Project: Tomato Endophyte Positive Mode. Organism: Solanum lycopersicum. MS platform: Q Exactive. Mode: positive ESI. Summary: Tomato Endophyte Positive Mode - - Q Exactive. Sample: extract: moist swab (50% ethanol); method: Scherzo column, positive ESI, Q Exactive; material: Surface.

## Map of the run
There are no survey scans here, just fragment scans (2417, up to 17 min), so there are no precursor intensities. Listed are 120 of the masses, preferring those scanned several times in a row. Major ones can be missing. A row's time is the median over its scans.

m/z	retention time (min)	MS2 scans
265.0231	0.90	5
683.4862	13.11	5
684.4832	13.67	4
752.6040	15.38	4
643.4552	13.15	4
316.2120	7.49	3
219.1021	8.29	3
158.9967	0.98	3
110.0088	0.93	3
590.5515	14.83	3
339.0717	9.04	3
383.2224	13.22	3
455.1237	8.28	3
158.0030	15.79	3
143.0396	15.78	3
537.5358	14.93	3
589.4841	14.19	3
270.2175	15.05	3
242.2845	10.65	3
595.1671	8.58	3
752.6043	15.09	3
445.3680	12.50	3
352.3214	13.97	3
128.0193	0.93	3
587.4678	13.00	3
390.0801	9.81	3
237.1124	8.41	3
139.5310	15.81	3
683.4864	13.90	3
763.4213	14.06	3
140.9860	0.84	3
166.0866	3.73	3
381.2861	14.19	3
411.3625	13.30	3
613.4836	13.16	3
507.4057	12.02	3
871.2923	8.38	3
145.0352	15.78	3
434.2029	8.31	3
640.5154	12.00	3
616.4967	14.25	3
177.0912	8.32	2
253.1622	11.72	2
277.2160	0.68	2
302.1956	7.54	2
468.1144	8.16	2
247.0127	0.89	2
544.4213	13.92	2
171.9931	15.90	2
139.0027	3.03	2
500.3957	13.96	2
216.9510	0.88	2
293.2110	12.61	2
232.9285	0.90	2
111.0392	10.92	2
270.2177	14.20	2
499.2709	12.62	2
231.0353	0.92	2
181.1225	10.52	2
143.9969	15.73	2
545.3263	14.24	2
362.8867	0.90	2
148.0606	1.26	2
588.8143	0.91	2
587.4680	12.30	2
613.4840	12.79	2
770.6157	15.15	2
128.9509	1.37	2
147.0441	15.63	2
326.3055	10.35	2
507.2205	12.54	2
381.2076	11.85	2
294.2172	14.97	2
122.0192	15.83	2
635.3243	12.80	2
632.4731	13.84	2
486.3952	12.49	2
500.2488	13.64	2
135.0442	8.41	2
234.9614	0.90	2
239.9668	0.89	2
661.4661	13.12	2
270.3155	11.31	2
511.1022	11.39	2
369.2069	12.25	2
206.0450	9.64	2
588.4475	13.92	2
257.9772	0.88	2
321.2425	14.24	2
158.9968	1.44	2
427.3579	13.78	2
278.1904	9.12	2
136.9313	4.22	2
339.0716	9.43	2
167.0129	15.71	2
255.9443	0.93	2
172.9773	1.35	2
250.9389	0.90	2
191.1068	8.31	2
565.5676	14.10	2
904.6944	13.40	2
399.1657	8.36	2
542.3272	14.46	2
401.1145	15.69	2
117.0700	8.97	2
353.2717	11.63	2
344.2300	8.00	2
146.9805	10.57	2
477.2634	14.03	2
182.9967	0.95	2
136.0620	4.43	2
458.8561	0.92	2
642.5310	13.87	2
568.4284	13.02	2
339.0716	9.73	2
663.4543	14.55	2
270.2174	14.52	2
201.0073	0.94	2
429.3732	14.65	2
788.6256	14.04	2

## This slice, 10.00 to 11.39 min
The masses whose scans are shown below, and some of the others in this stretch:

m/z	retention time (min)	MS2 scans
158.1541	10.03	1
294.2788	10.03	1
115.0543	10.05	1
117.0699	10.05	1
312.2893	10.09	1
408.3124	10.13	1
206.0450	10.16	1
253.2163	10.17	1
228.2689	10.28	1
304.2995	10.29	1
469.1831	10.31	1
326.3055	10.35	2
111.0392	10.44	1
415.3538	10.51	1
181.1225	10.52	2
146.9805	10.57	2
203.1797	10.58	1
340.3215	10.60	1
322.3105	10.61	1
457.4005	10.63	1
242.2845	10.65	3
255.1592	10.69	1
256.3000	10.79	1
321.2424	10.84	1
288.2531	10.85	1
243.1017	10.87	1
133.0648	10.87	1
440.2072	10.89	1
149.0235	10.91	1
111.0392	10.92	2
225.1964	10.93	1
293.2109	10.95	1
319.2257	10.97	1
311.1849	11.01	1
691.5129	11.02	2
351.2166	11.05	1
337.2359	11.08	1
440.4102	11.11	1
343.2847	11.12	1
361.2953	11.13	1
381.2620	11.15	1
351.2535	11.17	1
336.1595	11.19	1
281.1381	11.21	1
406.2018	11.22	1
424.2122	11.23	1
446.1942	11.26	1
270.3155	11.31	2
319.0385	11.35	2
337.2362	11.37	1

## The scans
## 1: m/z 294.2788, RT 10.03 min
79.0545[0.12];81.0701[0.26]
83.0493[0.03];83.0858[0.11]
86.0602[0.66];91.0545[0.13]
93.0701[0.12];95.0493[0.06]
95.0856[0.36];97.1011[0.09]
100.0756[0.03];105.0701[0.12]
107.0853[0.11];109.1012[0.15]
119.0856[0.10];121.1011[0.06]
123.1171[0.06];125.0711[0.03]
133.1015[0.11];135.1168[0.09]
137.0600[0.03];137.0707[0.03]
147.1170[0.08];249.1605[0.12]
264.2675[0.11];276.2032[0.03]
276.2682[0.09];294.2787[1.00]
The ion is C19H36NO+.
Assigned peaks:
  79.0545: C6H7+
  81.0701: C6H9+
  83.0493: C5H7O+
  83.0858: C6H11+
  86.0602: C4H8NO+
  91.0545: C7H7+
  93.0701: C7H9+
  95.0493: C6H7O+
  95.0856: C7H11+
  97.1011: C7H13+
  100.0756: C5H10NO+
  105.0701: C8H9+
  107.0853: C8H11+
  109.1012: C8H13+
  119.0856: C9H11+
  121.1011: C9H13+
  123.1171: C9H15+
  133.1015: C10H13+
  135.1168: C10H15+
  147.1170: C11H15+
  264.2675: C18H34N+ (loss of CH2O)
  276.2682: C19H34N+ (loss of H2O)
  294.2787: C19H36NO+ precursor

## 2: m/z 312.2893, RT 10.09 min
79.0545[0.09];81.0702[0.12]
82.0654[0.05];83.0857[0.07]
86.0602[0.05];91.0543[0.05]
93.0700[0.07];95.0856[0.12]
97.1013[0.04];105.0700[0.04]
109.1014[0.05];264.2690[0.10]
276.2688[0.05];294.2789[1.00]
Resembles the [M+H]+ spectrum of SPB 17:1;O2 (m/z 286.2741); the precursor differs by +C2H2. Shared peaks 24, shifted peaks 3. Ion C19H38NO2+, neutral C19H37NO2. Suggests C2H2 more (two carbons and a double bond). Treat the relationship as a lead only.
Assigned peaks:
  79.0545: C6H7+
  81.0702: C6H9+
  82.0654: C5H8N+
  83.0857: C6H11+
  86.0602: C4H8NO+
  91.0543: C7H7+
  93.0700: C7H9+
  95.0856: C7H11+
  97.1013: C7H13+
  105.0700: C8H9+
  109.1014: C8H13+
  264.2690: C18H34N+ (loss of CH4O2)
  276.2688: C19H34N+ (loss of 2 H2O)
  294.2789: C19H36NO+ (loss of H2O)

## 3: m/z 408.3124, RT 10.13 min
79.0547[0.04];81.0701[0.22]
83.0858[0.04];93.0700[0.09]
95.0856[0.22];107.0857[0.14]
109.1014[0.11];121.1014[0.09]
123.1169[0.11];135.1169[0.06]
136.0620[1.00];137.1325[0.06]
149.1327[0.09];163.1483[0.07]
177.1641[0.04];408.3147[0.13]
Ion C25H38N5+, likely [M+H]+ of C25H37N5; structure open.
Candidates for C25H37N5 [M+H]+, with the chance of each:
  C=C1CCC2C(C)(C)CCCC2(C)C1CCC(C)=CCn1cnc2ncnc(N)c21 (in silico) (7%)
  CC(C)=CCCC(C)=CCCC(C)=CCCC(C)=CCn1cnc2ncnc(N)c21 (5%)
  CC(=CCn1cnc2ncnc(N)c21)CCC1(C)C(C)CCC2(C)C(C)=CCCC21 (in silico) (4%)
  CC(=CCn1cnc2ncnc(N)c21)CCC1(C)C2=CCCC(C)(C)C2CCC1C (in silico) (3%)
  none of these (81%)
Assigned peaks:
  79.0547: C6H7+
  81.0701: C6H9+
  83.0858: C6H11+
  93.0700: C7H9+
  95.0856: C7H11+
  107.0857: C8H11+
  109.1014: C8H13+
  121.1014: C9H13+
  123.1169: C9H15+
  135.1169: C10H15+
  136.0620: C5H6N5+
  137.1325: C10H17+
  149.1327: C11H17+
  163.1483: C12H19+
  177.1641: C13H21+
  408.3147: C25H38N5+ precursor

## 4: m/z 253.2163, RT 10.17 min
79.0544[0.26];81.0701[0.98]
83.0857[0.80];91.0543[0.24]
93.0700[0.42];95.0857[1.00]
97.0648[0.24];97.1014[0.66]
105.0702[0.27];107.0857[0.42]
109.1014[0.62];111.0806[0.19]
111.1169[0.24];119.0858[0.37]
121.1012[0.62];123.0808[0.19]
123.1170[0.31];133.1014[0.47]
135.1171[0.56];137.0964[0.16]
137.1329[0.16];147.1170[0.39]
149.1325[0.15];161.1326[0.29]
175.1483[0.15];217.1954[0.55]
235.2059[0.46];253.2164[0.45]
The ion is C16H29O2+. Class: Fatty Acyls.
Assigned peaks:
  79.0544: C6H7+
  81.0701: C6H9+
  83.0857: C6H11+
  91.0543: C7H7+
  93.0700: C7H9+
  95.0857: C7H11+
  97.0648: C6H9O+
  97.1014: C7H13+
  105.0702: C8H9+
  107.0857: C8H11+
  109.1014: C8H13+
  111.0806: C7H11O+
  111.1169: C8H15+
  119.0858: C9H11+
  121.1012: C9H13+
  123.0808: C8H11O+
  123.1170: C9H15+
  133.1014: C10H13+
  135.1171: C10H15+
  137.0964: C9H13O+
  137.1329: C10H17+
  149.1325: C11H17+
  175.1483: C13H19+
  217.1954: C16H25+ (loss of 2 H2O)
  235.2059: C16H27O+ (loss of H2O)
  253.2164: C16H29O2+ precursor

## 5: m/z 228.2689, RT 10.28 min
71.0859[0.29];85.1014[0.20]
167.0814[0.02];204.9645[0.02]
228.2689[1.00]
The ion is C15H34N+. Class: Organonitrogen compounds.
Assigned peaks:
  71.0859: C5H11+
  85.1014: C6H13+
  228.2689: C15H34N+ precursor

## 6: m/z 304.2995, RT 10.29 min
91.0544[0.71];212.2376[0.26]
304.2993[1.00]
The ion is C21H38N+. Class: Benzene and substituted derivatives.
Assigned peaks:
  91.0544: C7H7+
  212.2376: C14H30N+ (loss of C7H8)
  304.2993: C21H38N+ precursor

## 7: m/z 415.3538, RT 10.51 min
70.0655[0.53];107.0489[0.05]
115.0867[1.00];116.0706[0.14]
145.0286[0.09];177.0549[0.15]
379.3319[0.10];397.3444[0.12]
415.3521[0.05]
Ion C23H47N2O4+, likely [M+H]+ of C23H46N2O4; structure open. Class: Carboxylic acids and derivatives.
Candidates for C23H46N2O4 [M+H]+, with the chance of each:
  3-hydroxyoctadecanoyl ornithine, CCCCCCCCCCCCCCCC(O)CC(=O)NC(CCCN)C(=O)O (19%)
  none of these (81%)
Assigned peaks:
  70.0655: C4H8N+
  107.0489: C7H7O+
  115.0867: C5H11N2O+
  116.0706: C5H10NO2+
  379.3319: C23H43N2O2+ (loss of 2 H2O)
  397.3444: C23H45N2O3+ (loss of H2O)
  415.3521: C23H47N2O4+ precursor

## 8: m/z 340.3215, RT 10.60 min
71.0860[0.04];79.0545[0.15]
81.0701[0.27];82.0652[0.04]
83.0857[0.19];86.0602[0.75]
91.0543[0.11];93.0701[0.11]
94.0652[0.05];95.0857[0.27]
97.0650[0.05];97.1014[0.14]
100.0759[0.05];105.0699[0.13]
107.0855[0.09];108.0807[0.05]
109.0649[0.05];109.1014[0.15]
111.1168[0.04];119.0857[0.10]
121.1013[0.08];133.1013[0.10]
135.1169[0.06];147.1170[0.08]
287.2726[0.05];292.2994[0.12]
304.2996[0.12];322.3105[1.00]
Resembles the [M+H]+ spectrum of SPB 17:1;O2 (m/z 286.2741); the precursor differs by +C4H6. 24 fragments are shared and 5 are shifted. Likely C21H41NO2, observed as [M+H]+. The scaffold is a hypothesis.
Assigned peaks:
  71.0860: C5H11+
  79.0545: C6H7+
  81.0701: C6H9+
  82.0652: C5H8N+
  83.0857: C6H11+
  86.0602: C4H8NO+
  91.0543: C7H7+
  93.0701: C7H9+
  94.0652: C6H8N+
  95.0857: C7H11+
  97.0650: C6H9O+
  97.1014: C7H13+
  100.0759: C5H10NO+
  105.0699: C8H9+
  107.0855: C8H11+
  108.0807: C7H10N+
  109.1014: C8H13+
  111.1168: C8H15+
  121.1013: C9H13+
  133.1013: C10H13+
  135.1169: C10H15+
  147.1170: C11H15+
  292.2994: C20H38N+ (loss of CH4O2)
  304.2996: C21H38N+ (loss of 2 H2O)
  322.3105: C21H40NO+ (loss of H2O)

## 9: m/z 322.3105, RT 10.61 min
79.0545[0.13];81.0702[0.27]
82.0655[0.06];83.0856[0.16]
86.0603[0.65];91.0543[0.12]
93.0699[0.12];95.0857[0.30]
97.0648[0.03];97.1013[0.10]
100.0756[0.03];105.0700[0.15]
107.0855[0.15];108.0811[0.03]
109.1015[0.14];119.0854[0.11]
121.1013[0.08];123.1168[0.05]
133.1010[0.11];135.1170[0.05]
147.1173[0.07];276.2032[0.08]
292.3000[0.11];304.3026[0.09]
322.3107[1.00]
Appears at about the same time as scan 8, and the two masses fit one molecule, C21H41NO2, as [M+H]+ there and [M+H-H2O]+ here. So this ion is probably C21H40NO+.
Assigned peaks:
  79.0545: C6H7+
  81.0702: C6H9+
  82.0655: C5H8N+
  83.0856: C6H11+
  86.0603: C4H8NO+
  91.0543: C7H7+
  93.0699: C7H9+
  95.0857: C7H11+
  97.0648: C6H9O+
  97.1013: C7H13+
  100.0756: C5H10NO+
  105.0700: C8H9+
  107.0855: C8H11+
  108.0811: C7H10N+
  109.1015: C8H13+
  119.0854: C9H11+
  121.1013: C9H13+
  123.1168: C9H15+
  133.1010: C10H13+
  135.1170: C10H15+
  147.1173: C11H15+
  292.3000: C20H38N+ (loss of CH2O)
  322.3107: C21H40NO+ precursor

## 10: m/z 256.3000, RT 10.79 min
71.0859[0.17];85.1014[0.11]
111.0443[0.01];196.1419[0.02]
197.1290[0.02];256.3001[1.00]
The ion is C17H38N+. Class: Organonitrogen compounds.
Assigned peaks:
  71.0859: C5H11+
  85.1014: C6H13+
  256.3001: C17H38N+ precursor

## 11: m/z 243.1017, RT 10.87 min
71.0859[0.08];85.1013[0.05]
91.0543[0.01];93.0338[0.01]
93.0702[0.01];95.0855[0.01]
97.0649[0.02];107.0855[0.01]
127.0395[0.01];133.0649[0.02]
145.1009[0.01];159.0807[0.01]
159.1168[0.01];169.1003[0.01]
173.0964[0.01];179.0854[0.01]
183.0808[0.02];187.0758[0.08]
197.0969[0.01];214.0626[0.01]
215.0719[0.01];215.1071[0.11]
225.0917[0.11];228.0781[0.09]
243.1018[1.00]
The ion is C15H15O3+.
Assigned peaks:
  91.0543: C7H7+
  93.0338: C6H5O+
  93.0702: C7H9+
  95.0855: C7H11+
  97.0649: C6H9O+
  107.0855: C8H11+
  127.0395: C6H7O3+
  133.0649: C9H9O+
  145.1009: C11H13+ (loss of C4H2O3)
  159.0807: C11H11O+ (loss of C4H4O2)
  159.1168: C12H15+ (loss of C3O3)
  173.0964: C12H13O+ (loss of C3H2O2)
  179.0854: C14H11+ (loss of CH2O2 + H2O)
  183.0808: C13H11O+ (loss of C2H4O2)
  187.0758: C12H11O2+ (loss of C3H4O)
  197.0969: C14H13O+ (loss of CH2O2)
  215.1071: C14H15O2+ (loss of CO)
  225.0917: C15H13O2+ (loss of H2O)
  228.0781: C14H12O3+•
  243.1018: C15H15O3+ precursor

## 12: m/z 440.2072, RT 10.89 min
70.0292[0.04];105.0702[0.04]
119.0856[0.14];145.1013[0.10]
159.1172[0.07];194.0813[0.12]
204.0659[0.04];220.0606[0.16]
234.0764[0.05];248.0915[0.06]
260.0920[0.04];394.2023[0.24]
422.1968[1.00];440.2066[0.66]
The ion is C25H30NO6+.
Assigned peaks:
  70.0292: C3H4NO+
  105.0702: C8H9+
  119.0856: C9H11+
  145.1013: C11H13+
  159.1172: C12H15+
  194.0813: C10H12NO3+
  204.0659: C11H10NO3+
  220.0606: C11H10NO4+
  234.0764: C12H12NO4+
  248.0915: C13H14NO4+
  260.0920: C14H14NO4+
  394.2023: C24H28NO4+ (loss of CH2O2)
  422.1968: C25H28NO5+ (loss of H2O)
  440.2066: C25H30NO6+ precursor

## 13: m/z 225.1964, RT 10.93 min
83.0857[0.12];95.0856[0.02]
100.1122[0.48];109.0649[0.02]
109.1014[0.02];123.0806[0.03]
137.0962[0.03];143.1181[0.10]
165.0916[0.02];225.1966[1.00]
Best structure, with high confidence: Dicyclohexylurea, O=C(NC1CCCCC1)NC1CCCCC1 (C13H24N2O, [M+H]+). Class: Organic carbonic acids and derivatives.
Candidates for C13H24N2O [M+H]+, with the chance of each:
  Dicyclohexylurea, O=C(NC1CCCCC1)NC1CCCCC1 (92%)
  none of these (8%)
Assigned peaks:
  83.0857: C6H11+ from *C1CCCCC1
  95.0856: C7H11+
  100.1122: C6H14N+ from *NC1CCCCC1
  109.0649: C7H9O+
  109.1014: C8H13+
  123.0806: C8H11O+
  137.0962: C9H13O+ (loss of C4H12N2)
  143.1181: C7H15N2O+ from *NC(=O)NC1CCCCC1
  225.1966: C13H25N2O+ precursor

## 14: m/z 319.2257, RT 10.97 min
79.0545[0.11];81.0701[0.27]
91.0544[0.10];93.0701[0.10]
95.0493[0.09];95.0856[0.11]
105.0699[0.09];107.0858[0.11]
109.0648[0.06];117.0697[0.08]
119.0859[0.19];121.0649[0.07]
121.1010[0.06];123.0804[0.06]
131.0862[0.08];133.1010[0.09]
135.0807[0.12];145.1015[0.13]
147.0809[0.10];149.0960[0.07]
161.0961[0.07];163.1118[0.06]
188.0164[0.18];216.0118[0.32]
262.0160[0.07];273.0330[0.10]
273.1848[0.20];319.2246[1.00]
Neutral losses: C2H6O to 273.1848. Small ions: 145.1015 C11H13+, 135.0807 C9H11O+, 133.1010 C10H13+, 131.0862 C10H11+, 121.1010 C9H13+, 119.0859 C9H11+, 117.0697 C9H9+, 107.0858 C8H11+, 105.0699 C8H9+, 95.0856 C7H11+, 93.0701 C7H9+, 91.0544 C7H7+, 81.0701 C6H9+, 79.0545 C6H7+. Possible markers: 91.0544 (benzyl or tropylium). No formula scored well. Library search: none.

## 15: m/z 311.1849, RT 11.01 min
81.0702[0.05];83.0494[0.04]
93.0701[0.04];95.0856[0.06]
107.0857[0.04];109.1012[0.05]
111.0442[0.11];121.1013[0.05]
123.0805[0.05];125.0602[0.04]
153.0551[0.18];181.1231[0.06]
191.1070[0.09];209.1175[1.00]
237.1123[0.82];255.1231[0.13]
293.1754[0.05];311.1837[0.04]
Tentative composition C17H27O5+.
Assigned peaks:
  81.0702: C6H9+
  83.0494: C5H7O+
  93.0701: C7H9+
  95.0856: C7H11+
  107.0857: C8H11+
  109.1012: C8H13+
  111.0442: C6H7O2+
  121.1013: C9H13+
  123.0805: C8H11O+
  125.0602: C7H9O2+
  153.0551: C8H9O3+
  181.1231: C11H17O2+
  191.1070: C12H15O2+
  209.1175: C12H17O3+
  237.1123: C13H17O4+ (loss of C4H10O)
  255.1231: C13H19O5+ (loss of C4H8)
  293.1754: C17H25O4+ (loss of H2O)
  311.1837: C17H27O5+ precursor

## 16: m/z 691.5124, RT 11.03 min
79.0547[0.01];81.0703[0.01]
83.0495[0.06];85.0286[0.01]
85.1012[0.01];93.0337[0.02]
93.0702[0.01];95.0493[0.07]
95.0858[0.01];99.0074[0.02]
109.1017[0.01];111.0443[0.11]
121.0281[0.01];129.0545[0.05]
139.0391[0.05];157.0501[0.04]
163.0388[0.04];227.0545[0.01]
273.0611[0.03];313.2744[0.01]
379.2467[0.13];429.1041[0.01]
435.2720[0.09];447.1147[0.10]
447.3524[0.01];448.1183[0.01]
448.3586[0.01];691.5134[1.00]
Ion C39H72NaO8+, likely [M+Na]+ of C39H72O8; structure open. Class: Fatty Acyls. A better scan would help confirm this.
Assigned peaks:
  79.0547: C6H7+
  81.0703: C6H9+
  83.0495: C5H7O+
  85.0286: C4H5O2+
  85.1012: C6H13+
  93.0337: C6H5O+
  93.0702: C7H9+
  95.0493: C6H7O+
  95.0858: C7H11+
  99.0074: C4H3O3+
  109.1017: C8H13+
  111.0443: C6H7O2+
  121.0281: C7H5O2+
  129.0545: C6H9O3+
  139.0391: C7H7O3+
  157.0501: C7H9O4+
  163.0388: C9H7O3+
  227.0545: C10H11O6+
  313.2744: C19H37O3+
  435.2720: C23H40NaO6+
  691.5134: C39H72NaO8+ precursor

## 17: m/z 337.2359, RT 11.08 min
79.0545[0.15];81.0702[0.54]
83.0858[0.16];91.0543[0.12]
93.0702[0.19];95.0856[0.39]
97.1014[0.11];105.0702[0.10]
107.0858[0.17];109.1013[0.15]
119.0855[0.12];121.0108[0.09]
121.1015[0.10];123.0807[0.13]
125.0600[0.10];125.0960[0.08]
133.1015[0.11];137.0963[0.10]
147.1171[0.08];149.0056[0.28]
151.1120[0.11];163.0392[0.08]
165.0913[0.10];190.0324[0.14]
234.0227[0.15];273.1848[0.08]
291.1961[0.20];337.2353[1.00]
Small ions: 147.1171 C11H15+, 133.1015 C10H13+, 125.0600 C7H9O2+, 123.0807 C8H11O+, 121.1015 C9H13+, 119.0855 C9H11+, 109.1013 C8H13+, 107.0858 C8H11+, 105.0702 C8H9+, 97.1014 C7H13+, 95.0856 C7H11+, 93.0702 C7H9+, 91.0543 C7H7+, 83.0858 C6H11+, 81.0702 C6H9+, 79.0545 C6H7+. Possible markers: 91.0543 (benzyl or tropylium). No formula scored well. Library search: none.

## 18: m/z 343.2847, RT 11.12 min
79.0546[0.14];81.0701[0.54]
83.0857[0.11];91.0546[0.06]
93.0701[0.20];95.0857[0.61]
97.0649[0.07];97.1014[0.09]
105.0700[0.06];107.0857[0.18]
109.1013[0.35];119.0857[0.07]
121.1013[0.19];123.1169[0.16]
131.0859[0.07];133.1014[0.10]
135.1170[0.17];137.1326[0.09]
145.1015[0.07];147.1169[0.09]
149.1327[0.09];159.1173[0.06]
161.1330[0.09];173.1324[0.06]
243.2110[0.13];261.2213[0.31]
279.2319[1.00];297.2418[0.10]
Level 3: related to FA 18:2 ethyl ester, with +H2O2 (+34.0055 Da). 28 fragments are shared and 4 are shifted. Formula C20H38O4, [M+H]+. Reads as two hydroxyls across a double bond. Treat the relationship as a lead only.
Assigned peaks:
  79.0546: C6H7+
  81.0701: C6H9+
  83.0857: C6H11+
  91.0546: C7H7+
  93.0701: C7H9+
  95.0857: C7H11+
  97.0649: C6H9O+
  97.1014: C7H13+
  105.0700: C8H9+
  107.0857: C8H11+
  109.1013: C8H13+
  119.0857: C9H11+
  121.1013: C9H13+
  123.1169: C9H15+
  133.1014: C10H13+
  135.1170: C10H15+
  137.1326: C10H17+
  147.1169: C11H15+
  149.1327: C11H17+
  161.1330: C12H17+
  279.2319: C18H31O2+
  297.2418: C18H33O3+ (loss of C2H6O)

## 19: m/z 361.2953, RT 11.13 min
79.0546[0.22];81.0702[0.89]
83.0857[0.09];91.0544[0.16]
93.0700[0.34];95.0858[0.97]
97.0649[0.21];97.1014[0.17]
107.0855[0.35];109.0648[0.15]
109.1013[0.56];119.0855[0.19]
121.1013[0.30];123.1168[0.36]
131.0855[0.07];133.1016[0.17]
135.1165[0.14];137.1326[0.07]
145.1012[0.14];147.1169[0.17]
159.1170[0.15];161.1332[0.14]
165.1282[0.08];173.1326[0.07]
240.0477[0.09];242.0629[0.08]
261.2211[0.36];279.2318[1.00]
Ion C20H41O5+, likely [M+H]+ of C20H40O5; structure open. Class: Fatty Acyls.
Assigned peaks:
  79.0546: C6H7+
  81.0702: C6H9+
  83.0857: C6H11+
  91.0544: C7H7+
  93.0700: C7H9+
  95.0858: C7H11+
  97.0649: C6H9O+
  97.1014: C7H13+
  107.0855: C8H11+
  109.0648: C7H9O+
  109.1013: C8H13+
  119.0855: C9H11+
  121.1013: C9H13+
  123.1168: C9H15+
  131.0855: C10H11+
  133.1016: C10H13+
  135.1165: C10H15+
  137.1326: C10H17+
  145.1012: C11H13+
  147.1169: C11H15+
  159.1170: C12H15+
  161.1332: C12H17+
  165.1282: C11H17O+
  173.1326: C13H17+
  261.2211: C18H29O+
  279.2318: C18H31O2+

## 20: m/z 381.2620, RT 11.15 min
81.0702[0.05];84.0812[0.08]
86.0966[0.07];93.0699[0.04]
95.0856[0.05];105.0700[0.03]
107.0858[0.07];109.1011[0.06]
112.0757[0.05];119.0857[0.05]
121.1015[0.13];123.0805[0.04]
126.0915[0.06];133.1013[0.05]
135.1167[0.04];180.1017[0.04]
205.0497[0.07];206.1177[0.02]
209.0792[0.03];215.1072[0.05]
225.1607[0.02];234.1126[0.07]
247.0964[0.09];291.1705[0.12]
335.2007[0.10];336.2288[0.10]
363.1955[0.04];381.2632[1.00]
Small ions: 135.1167 C10H15+, 133.1013 C10H13+, 121.1015 C9H13+, 119.0857 C9H11+, 109.1011 C8H13+, 107.0858 C8H11+, 105.0700 C8H9+, 95.0856 C7H11+, 93.0699 C7H9+, 86.0966 C5H12N+, 84.0812 C5H10N+, 81.0702 C6H9+. Possible markers: 86.0966 (leucine or isoleucine immonium), 84.0812 (lysine or pipecolate immonium). No formula scored well. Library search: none.

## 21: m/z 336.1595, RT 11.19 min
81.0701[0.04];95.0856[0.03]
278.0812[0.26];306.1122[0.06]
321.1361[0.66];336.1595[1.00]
Ion C21H22NO3+, likely [M+H]+ of C21H21NO3; structure open.
Candidates for C21H21NO3 [M+H]+, with the chance of each:
  6-methoxy-3,3,5,12-tetramethylpyrano[2,3-c]acridin-7-one, COc1c(C)c2c(c3c1c(=O)c1ccccc1n3C)C=CC(C)(C)O2 (7%)
  COc1c(C)ccc2oc(=O)c3c4c(ccc3c12)NC(C)(C)C=C4C (3%)
  none of these (90%)
Assigned peaks:
  81.0701: C6H9+
  95.0856: C7H11+
  278.0812: C17H12NO3+ (loss of C4H10)
  306.1122: C19H16NO3+ (loss of C2H6)
  321.1361: C20H19NO3+•
  336.1595: C21H22NO3+ precursor

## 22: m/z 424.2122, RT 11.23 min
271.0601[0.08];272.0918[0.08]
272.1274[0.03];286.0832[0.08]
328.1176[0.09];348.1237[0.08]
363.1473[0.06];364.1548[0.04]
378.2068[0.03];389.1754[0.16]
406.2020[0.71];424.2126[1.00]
Tentative composition C25H30NO5+.
Assigned peaks:
  271.0601: C15H11O5+
  272.0918: C15H14NO4+
  272.1274: C16H18NO3+
  286.0832: C16H14O5+•
  328.1176: C18H18NO5+ (loss of C7H12)
  364.1548: C22H22NO4+ (loss of C3H8O)
  378.2068: C24H28NO3+ (loss of CH2O2)
  389.1754: C25H25O4+ (loss of H2O + NH3)
  406.2020: C25H28NO4+ (loss of H2O)
  424.2126: C25H30NO5+ precursor

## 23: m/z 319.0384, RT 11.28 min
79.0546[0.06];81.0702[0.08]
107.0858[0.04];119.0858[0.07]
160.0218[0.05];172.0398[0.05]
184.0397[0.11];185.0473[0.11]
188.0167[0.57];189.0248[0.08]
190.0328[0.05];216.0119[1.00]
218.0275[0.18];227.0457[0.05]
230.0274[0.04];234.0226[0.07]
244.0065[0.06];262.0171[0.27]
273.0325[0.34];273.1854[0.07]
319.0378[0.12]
Ion C14H11N2O5S+, likely [M+H]+ of C14H10N2O5S; structure open. Class: Carboxylic acids and derivatives.
Assigned peaks:
  79.0546: C6H7+
  160.0218: C9H6NS+
  172.0398: C10H6NO2+
  184.0397: C11H6NO2+
  185.0473: C11H7NO2+•
  188.0167: C10H6NOS+
  190.0328: C10H8NOS+
  216.0119: C11H6NO2S+
  218.0275: C11H8NO2S+
  227.0457: C12H7N2O3+ (loss of C2H4O2S)
  230.0274: C12H8NO2S+ (loss of C2H3NO3)
  234.0226: C11H8NO3S+ (loss of C3H3NO2)
  262.0171: C12H8NO4S+ (loss of C2H3NO)
  273.0325: C13H9N2O3S+ (loss of CH2O2)
  319.0378: C14H11N2O5S+ precursor

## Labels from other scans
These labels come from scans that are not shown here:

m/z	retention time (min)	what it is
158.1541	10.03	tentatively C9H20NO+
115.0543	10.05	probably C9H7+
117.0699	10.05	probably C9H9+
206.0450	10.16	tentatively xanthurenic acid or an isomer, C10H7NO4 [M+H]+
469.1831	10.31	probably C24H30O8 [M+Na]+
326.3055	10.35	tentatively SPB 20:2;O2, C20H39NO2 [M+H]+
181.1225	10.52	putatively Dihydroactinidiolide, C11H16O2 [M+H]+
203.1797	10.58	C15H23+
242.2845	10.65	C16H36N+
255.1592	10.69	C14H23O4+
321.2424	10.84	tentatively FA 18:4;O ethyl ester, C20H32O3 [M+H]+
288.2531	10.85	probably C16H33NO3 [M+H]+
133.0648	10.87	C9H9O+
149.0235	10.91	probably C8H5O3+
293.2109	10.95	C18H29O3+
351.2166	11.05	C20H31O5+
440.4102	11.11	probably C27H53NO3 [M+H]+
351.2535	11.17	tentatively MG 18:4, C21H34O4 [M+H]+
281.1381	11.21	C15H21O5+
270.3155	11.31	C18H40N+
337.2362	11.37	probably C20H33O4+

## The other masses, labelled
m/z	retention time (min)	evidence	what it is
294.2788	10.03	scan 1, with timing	probably [M+H-H2O]+ of the molecule that gives 312.2893 (C19H37NO2)
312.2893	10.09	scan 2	probably C19H37NO2 [M+H]+
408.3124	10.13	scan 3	probably C25H37N5 [M+H]+
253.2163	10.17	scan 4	C16H29O2+
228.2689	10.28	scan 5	C15H34N+
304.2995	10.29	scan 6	C21H38N+
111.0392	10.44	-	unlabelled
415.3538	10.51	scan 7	probably C23H46N2O4 [M+H]+
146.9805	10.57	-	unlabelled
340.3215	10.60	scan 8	probably C21H41NO2 [M+H]+
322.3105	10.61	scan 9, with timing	probably [M+H-H2O]+ of the molecule that gives 340.3215 (C21H41NO2)
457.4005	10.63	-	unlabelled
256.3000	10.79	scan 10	C17H38N+
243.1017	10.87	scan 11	C15H15O3+
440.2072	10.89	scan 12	C25H30NO6+
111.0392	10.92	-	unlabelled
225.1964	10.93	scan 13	Dicyclohexylurea, C13H24N2O [M+H]+, usually a lab contaminant
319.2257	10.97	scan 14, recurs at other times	unlabelled (perhaps background, or a peak's tail)
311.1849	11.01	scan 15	tentatively C17H27O5+
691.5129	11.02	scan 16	probably C39H72O8 [M+Na]+
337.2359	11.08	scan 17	unlabelled
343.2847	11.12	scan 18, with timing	probably [M+H-H2O]+ of the molecule that gives 361.2953 (C20H40O5)
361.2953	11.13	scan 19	probably C20H40O5 [M+H]+
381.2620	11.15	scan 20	unlabelled
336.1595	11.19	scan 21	probably C21H21NO3 [M+H]+
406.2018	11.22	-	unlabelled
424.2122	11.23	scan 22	tentatively C25H30NO5+
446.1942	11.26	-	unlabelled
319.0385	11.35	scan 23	probably C14H10N2O5S [M+H]+

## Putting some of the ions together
- At 10.09 min, 2 masses probably come from one molecule, C19H37NO2: 312.2893 [M+H]+ and 294.2788 [M+H-H2O]+.
- At 10.60 min, 2 masses probably come from one molecule, C21H41NO2: 340.3215 [M+H]+ and 322.3105 [M+H-H2O]+.
- At 11.13 min, 2 masses probably come from one molecule, C20H40O5: 361.2953 [M+H]+ and 343.2847 [M+H-H2O]+.